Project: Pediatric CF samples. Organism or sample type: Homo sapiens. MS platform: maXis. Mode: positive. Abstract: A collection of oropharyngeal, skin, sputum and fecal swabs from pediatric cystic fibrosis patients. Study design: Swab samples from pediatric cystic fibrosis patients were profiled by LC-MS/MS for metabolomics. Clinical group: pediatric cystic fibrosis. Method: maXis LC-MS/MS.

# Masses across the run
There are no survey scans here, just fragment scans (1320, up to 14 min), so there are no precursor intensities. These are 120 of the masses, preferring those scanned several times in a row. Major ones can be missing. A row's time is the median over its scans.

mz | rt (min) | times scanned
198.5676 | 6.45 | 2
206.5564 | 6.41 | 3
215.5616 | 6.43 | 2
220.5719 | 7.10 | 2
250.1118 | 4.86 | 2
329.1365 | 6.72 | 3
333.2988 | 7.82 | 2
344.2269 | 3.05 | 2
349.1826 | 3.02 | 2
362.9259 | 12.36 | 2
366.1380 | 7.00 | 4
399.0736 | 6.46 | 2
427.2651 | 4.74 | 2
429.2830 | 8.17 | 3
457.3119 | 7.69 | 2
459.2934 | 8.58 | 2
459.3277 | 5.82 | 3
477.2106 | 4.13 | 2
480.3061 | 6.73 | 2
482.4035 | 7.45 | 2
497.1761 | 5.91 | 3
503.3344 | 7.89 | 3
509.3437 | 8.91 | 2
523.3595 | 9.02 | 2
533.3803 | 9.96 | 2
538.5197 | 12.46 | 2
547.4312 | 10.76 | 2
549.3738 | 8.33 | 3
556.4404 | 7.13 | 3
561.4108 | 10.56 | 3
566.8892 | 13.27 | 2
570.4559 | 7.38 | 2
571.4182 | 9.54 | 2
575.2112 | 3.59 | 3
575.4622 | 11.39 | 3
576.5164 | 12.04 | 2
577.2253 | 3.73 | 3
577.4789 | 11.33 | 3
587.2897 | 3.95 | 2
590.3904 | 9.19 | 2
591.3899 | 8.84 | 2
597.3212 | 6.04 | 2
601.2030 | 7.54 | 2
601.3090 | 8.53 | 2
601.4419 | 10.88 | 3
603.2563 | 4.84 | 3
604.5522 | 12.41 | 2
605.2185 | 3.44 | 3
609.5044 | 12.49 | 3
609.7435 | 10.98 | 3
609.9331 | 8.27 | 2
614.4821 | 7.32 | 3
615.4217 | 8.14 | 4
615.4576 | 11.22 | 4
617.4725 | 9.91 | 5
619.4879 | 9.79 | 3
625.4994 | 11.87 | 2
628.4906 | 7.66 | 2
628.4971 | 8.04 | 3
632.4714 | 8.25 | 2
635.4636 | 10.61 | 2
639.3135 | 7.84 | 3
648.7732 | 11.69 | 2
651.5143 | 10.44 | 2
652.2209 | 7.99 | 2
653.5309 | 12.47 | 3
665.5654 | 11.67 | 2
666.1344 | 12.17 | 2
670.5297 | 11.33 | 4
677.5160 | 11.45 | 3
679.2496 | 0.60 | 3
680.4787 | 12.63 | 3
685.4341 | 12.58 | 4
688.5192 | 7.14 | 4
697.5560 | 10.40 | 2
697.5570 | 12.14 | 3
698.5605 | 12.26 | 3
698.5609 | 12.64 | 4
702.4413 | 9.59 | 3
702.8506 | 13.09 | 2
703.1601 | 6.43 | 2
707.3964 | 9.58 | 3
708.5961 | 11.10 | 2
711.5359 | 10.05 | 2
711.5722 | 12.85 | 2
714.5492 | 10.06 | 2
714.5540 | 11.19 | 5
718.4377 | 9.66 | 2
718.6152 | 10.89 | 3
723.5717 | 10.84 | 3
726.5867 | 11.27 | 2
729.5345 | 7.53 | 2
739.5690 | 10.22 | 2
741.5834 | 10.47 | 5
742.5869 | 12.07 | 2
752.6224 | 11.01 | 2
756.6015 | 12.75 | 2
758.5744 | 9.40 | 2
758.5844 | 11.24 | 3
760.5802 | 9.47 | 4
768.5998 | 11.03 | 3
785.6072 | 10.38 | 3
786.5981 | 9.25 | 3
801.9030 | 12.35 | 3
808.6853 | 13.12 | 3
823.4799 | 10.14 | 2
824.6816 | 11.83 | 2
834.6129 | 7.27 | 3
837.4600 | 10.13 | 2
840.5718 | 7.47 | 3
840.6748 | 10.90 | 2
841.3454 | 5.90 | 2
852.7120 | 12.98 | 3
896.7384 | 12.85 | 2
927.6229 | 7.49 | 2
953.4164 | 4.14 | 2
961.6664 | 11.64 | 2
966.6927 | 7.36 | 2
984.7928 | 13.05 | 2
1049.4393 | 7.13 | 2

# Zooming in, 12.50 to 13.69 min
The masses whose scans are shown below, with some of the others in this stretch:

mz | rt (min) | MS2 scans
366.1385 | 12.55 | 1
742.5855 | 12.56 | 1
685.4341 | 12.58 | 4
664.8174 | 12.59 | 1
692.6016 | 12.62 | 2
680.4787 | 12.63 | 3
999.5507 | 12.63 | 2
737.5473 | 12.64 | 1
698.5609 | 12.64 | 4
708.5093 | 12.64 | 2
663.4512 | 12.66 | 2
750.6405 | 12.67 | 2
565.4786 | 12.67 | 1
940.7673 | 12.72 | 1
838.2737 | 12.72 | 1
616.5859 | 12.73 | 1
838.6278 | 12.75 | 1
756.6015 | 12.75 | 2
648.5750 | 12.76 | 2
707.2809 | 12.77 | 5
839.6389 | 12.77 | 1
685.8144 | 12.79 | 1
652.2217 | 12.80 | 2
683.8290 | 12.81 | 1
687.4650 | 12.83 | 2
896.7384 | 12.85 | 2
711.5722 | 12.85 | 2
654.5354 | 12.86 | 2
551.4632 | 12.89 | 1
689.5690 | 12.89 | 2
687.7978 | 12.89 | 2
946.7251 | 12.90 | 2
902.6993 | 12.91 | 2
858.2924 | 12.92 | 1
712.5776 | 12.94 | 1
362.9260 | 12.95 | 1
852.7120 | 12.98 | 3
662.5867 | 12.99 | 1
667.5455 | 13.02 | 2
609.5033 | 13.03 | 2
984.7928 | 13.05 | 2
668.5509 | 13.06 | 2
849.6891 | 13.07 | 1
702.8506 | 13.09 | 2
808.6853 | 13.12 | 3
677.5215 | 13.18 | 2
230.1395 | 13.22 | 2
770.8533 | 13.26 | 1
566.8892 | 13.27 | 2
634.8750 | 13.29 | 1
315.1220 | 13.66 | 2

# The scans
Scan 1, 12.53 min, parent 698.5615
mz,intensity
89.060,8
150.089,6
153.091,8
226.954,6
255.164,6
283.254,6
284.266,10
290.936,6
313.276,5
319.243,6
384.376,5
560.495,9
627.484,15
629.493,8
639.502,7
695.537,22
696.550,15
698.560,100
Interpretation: By mass alone: 89.060 C4H9O2+.

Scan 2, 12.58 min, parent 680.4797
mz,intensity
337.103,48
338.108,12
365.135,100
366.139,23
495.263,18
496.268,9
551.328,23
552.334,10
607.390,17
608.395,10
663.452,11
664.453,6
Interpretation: Best ion formula, uncertain: C42H67NO4P+. This scan alone may not settle the call.

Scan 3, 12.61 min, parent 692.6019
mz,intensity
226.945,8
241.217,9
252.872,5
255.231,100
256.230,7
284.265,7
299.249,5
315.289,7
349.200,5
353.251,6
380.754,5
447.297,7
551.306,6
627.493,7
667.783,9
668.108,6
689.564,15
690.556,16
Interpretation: Tentative formulas, best first: C39H82NO8+ 0.08.

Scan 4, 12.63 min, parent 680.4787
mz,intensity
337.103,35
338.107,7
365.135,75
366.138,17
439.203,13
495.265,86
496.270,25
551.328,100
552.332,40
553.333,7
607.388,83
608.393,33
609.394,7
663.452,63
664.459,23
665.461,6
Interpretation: [M+NH4]+ of C42H63O4P, probably Tris(2,4-di-tert-butylphenyl)phosphate, CC(C)(C)c1ccc(OP(=O)(Oc2ccc(C(C)(C)C)cc2C(C)(C)C)Oc2ccc(C(C)(C)C)cc2C(C)(C)C)c(C(C)(C)C)c1. This scan alone may not settle the call. (p = 0.75).
Annotated peaks:
- m/z 664.459 C42H65O4P+•
- m/z 663.452 C42H64O4P+ loss of NH3
- m/z 607.388 C38H56O4P+ loss of C4H11N
- m/z 551.328 C34H48O4P+ loss of C8H19N
- m/z 495.265 C30H40O4P+ loss of C12H27N
- m/z 439.203 C26H32O4P+
Chance of each structure for C42H63O4P [M+NH4]+:
- 0.75 Tris(2,4-di-tert-butylphenyl)phosphate, CC(C)(C)c1ccc(OP(=O)(Oc2ccc(C(C)(C)C)cc2C(C)(C)C)Oc2ccc(C(C)(C)C)cc2C(C)(C)C)c(C(C)(C)C)c1
- 0.25 other

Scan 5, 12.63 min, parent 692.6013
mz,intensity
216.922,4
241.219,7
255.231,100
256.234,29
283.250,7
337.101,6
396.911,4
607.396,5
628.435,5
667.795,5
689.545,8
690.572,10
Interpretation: Tentative formulas, best first: C39H82NO8+ 0.11.

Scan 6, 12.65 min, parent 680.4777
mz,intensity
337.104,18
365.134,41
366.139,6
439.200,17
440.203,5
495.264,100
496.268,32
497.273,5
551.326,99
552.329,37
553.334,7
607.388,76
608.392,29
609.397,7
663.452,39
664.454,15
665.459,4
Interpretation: [M+NH4]+ of C42H63O4P, probably Tris(2,4-di-tert-butylphenyl)phosphate, CC(C)(C)c1ccc(OP(=O)(Oc2ccc(C(C)(C)C)cc2C(C)(C)C)Oc2ccc(C(C)(C)C)cc2C(C)(C)C)c(C(C)(C)C)c1. (p = 0.79).
Annotated peaks:
- m/z 663.452 C42H64O4P+ loss of NH3
- m/z 607.388 C38H56O4P+ loss of C4H11N
- m/z 551.326 C34H48O4P+ loss of C8H19N
- m/z 495.264 C30H40O4P+ loss of C12H27N
- m/z 439.200 C26H32O4P+
Chance of each structure for C42H63O4P [M+NH4]+:
- 0.79 Tris(2,4-di-tert-butylphenyl)phosphate, CC(C)(C)c1ccc(OP(=O)(Oc2ccc(C(C)(C)C)cc2C(C)(C)C)Oc2ccc(C(C)(C)C)cc2C(C)(C)C)c(C(C)(C)C)c1
- 0.21 other

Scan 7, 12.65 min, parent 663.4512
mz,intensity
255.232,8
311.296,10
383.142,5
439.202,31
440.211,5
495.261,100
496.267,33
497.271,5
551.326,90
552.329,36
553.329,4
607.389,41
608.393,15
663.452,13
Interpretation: Appears at about the same time as scan 4, and together they fit one molecule, C42H63O4P, as [M+NH4]+ there and [M+H]+ here. So this ion is probably C42H64O4P+.

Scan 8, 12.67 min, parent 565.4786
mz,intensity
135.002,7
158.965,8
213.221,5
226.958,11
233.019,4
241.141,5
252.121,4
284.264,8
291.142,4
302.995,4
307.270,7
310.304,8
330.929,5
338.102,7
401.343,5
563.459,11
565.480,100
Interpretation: Best ion formula, uncertain: C33H66NaO5+. This ion alone may not settle the call.

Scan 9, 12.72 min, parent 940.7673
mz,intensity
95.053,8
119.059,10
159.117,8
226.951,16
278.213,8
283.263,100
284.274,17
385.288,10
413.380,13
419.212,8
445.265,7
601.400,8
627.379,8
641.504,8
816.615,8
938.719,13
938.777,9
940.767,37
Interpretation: Tentatively the lipid PA 52:3 (C55H103O8P, [M+NH4]+). This scan alone may not settle the call. (p = 0.69).
Annotated peaks:
- m/z 940.767 C55H107NO8P+ (precursor)
- m/z 385.288 C29H37+
- m/z 283.263 C18H35O2+
- m/z 159.117 C12H15+

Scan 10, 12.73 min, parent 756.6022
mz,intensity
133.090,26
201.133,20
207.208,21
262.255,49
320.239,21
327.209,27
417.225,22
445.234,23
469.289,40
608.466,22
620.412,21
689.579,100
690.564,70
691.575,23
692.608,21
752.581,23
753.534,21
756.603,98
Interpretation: Unassigned.

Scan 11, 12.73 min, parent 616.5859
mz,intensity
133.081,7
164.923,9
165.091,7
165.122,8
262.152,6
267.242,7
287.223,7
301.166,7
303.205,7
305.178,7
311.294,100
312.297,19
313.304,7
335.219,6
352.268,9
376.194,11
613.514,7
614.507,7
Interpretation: By mass alone: 165.122 C6H17N2O3+, 165.091 C10H13O2+. Tentative formulas, best first: C37H78NO5+ 0.26.

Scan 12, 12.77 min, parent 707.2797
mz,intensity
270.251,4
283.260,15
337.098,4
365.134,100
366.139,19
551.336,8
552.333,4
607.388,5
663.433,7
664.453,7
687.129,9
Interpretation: Best ion formula, uncertain: C40H44NaO10+. (p = 0.57).
Annotated peaks:
- m/z 365.134 C20H22NaO5+

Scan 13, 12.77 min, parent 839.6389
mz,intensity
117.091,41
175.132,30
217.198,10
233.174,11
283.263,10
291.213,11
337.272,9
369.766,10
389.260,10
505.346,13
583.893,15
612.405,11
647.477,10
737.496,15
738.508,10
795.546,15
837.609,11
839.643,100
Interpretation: By mass alone: 117.091 C6H13O2+.

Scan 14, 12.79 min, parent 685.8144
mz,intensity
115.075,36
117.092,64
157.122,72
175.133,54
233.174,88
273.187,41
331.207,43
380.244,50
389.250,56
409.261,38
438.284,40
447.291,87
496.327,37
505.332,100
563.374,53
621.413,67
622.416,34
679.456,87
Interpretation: By mass alone: 157.122 C9H17O2+.

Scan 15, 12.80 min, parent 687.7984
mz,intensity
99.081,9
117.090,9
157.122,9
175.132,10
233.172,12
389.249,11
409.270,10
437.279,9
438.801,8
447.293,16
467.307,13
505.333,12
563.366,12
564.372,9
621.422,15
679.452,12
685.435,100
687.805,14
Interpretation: By mass alone: 157.122 C9H17O2+, 99.081 C6H11O+.

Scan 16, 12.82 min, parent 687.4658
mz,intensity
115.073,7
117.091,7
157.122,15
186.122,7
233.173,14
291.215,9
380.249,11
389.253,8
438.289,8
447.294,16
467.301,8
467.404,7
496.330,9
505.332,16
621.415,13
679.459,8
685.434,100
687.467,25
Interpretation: By mass alone: 157.122 C9H17O2+, 117.091 C6H13O2+.

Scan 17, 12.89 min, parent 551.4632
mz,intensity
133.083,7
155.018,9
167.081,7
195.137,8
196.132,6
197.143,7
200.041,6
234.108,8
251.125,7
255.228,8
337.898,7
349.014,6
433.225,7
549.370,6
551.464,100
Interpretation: Best ion formula, uncertain: C32H64NaO5+. This ion alone may not settle the call.

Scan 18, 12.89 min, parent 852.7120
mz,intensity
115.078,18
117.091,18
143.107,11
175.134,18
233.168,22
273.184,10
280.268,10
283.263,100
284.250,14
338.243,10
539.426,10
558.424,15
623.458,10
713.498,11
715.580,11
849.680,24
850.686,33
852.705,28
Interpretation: By mass alone: 143.107 C8H15O2+, 117.091 C6H13O2+.

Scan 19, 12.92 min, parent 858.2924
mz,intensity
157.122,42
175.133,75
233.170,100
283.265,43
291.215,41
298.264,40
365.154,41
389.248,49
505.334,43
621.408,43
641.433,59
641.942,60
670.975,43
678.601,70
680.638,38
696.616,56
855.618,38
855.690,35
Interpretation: By mass alone: 157.122 C9H17O2+.

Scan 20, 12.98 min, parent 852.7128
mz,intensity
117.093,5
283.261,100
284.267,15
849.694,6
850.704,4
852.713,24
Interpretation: [M+NH4]+ of C47H94O11; a weak lead is CCCCCCCCCCCCCCCC(=O)OCCOCCOCCOCCOCCOCCOCCOCCOCCOCCCCCCCCCCCCC or something close to it. (p = 0.58).
Annotated peaks:
- m/z 852.713 C47H98NO11+ (precursor)
- m/z 283.261 C18H35O2+

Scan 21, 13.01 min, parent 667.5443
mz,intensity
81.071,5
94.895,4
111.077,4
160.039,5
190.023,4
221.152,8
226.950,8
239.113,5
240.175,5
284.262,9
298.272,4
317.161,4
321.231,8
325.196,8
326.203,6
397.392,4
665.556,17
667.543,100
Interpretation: No confident match or formula.

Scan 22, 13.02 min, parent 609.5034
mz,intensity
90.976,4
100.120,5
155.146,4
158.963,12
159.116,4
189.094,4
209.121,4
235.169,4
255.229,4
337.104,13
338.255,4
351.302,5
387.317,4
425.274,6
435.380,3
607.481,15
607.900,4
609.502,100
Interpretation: By mass alone: 159.116 C12H15+.

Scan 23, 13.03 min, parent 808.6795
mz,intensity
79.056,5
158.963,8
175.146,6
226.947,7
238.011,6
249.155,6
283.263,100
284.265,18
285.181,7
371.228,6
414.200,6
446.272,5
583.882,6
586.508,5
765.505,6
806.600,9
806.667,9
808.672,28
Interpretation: [M+NH4]+ of C45H90O10; a weak lead is CCCCCCCCCCCCCCCC(=O)OCCOCCOCCOCCOCCOCCOCCOCCOCCCCCCCCCCCCC or something close to it. This scan alone may not settle the call. (p = 0.67).
Annotated peaks:
- m/z 371.228 C16H35O9+
- m/z 283.263 C18H35O2+

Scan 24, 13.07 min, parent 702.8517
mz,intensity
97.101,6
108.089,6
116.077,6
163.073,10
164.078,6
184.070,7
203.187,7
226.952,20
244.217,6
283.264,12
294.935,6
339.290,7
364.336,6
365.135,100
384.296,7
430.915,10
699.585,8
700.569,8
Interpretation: Reads as salt cluster ion (C7H14O21P2Na9+). This scan alone may not settle the call. (p = 0.61)

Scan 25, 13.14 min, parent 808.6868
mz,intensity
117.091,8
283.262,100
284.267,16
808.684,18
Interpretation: Best ion formula, uncertain: C45H94NO10+. (p = 0.59).
Annotated peaks:
- m/z 808.684 C45H94NO10+ (precursor)
- m/z 283.262 C18H35O2+
- m/z 117.091 C6H13O2+
Chance of each structure for C45H90O10 [M+NH4]+:
- 0.48 CCCCCCCCCCCCCCCC(=O)OCCOCCOCCOCCOCCOCCOCCOCCOCCCCCCCCCCCCC
- 0.52 other

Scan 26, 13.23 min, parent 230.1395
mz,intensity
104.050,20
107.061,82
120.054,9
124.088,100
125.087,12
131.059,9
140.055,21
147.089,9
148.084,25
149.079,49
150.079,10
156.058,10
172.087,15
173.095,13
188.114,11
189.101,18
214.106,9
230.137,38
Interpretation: Ion formula C12H16N5+; adduct and structure open. This scan alone may not settle the call.

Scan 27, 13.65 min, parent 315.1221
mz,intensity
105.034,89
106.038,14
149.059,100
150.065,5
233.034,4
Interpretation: Tentatively Diethylene glycol dibenzoate, O=C(OCCOCCOC(=O)c1ccccc1)c1ccccc1 (C18H18O5, [M+H]+). (p = 0.68). Class: Benzene and substituted derivatives. This scan alone may not settle the call.
Annotated peaks:
- m/z 149.059 C9H9O2+ loss of C9H10O3
- m/z 105.034 C7H5O+
Chance of each structure for C18H18O5 [M+H]+:
- 0.68 Diethylene glycol dibenzoate, O=C(OCCOCCOC(=O)c1ccccc1)c1ccccc1
- 0.32 other

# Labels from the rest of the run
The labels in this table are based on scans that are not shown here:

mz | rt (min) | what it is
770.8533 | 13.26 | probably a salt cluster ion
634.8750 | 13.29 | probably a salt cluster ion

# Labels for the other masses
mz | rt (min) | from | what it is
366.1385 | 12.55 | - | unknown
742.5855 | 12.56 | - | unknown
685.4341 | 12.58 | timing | probably [M+Na]+ of the molecule that gives 680.4787 (likely Tris(2,4-di-tert-butylphenyl)phosphate), usually a lab contaminant
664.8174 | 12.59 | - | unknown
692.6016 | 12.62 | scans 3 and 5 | unknown
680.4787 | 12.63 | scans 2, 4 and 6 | likely Tris(2,4-di-tert-butylphenyl)phosphate, C42H63O4P [M+NH4]+, usually a lab contaminant
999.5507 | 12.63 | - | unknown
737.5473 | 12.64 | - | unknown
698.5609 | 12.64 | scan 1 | unknown
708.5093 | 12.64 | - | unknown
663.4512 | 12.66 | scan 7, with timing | probably [M+H]+ of the molecule that gives 680.4787 (likely Tris(2,4-di-tert-butylphenyl)phosphate), usually a lab contaminant
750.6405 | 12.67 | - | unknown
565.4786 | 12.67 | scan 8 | tentatively C33H66NaO5+
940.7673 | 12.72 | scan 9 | tentatively PA 52:3, C55H103O8P [M+NH4]+
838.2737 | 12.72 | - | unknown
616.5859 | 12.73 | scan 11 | unknown
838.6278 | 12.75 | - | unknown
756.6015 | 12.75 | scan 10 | unknown
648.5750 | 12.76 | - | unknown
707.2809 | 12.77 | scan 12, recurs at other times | tentatively C40H44NaO10+ (perhaps background, or a peak's tail)
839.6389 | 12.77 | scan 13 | unknown
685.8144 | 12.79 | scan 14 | unknown
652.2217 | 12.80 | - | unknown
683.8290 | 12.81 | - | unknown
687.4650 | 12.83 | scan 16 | unknown
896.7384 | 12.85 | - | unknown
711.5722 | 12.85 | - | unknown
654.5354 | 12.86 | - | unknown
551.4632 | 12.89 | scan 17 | tentatively C32H64NaO5+
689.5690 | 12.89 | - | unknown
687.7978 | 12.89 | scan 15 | unknown
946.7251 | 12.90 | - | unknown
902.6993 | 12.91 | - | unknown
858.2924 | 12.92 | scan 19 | unknown
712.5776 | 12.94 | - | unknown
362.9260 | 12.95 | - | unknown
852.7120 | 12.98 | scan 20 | tentatively CCCCCCCCCCCCCCCC(=O)OCCOCCOCCOCCOCCOCCOCCOCCOCCOCCCCCCCCCCCCC or an isomer, C47H94O11 [M+NH4]+, usually a lab contaminant
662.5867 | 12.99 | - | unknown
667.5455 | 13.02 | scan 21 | unknown
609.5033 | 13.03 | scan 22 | unknown
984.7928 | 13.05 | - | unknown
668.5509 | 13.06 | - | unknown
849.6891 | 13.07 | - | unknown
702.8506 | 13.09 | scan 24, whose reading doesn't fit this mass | unknown
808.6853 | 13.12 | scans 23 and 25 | tentatively CCCCCCCCCCCCCCCC(=O)OCCOCCOCCOCCOCCOCCOCCOCCOCCCCCCCCCCCCC or an isomer, C45H90O10 [M+NH4]+, usually a lab contaminant
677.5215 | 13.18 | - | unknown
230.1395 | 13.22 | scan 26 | probably C12H16N5+
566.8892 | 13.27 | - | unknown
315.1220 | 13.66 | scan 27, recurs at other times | tentatively Diethylene glycol dibenzoate, C18H18O5 [M+H]+, usually a lab contaminant (perhaps background, or a peak's tail)

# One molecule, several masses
- At 12.63 min, 3 masses probably come from one molecule, likely Tris(2,4-di-tert-butylphenyl)phosphate (C42H63O4P), usually a lab contaminant: 680.4787 [M+NH4]+, 663.4512 [M+H]+ and 685.4341 [M+Na]+.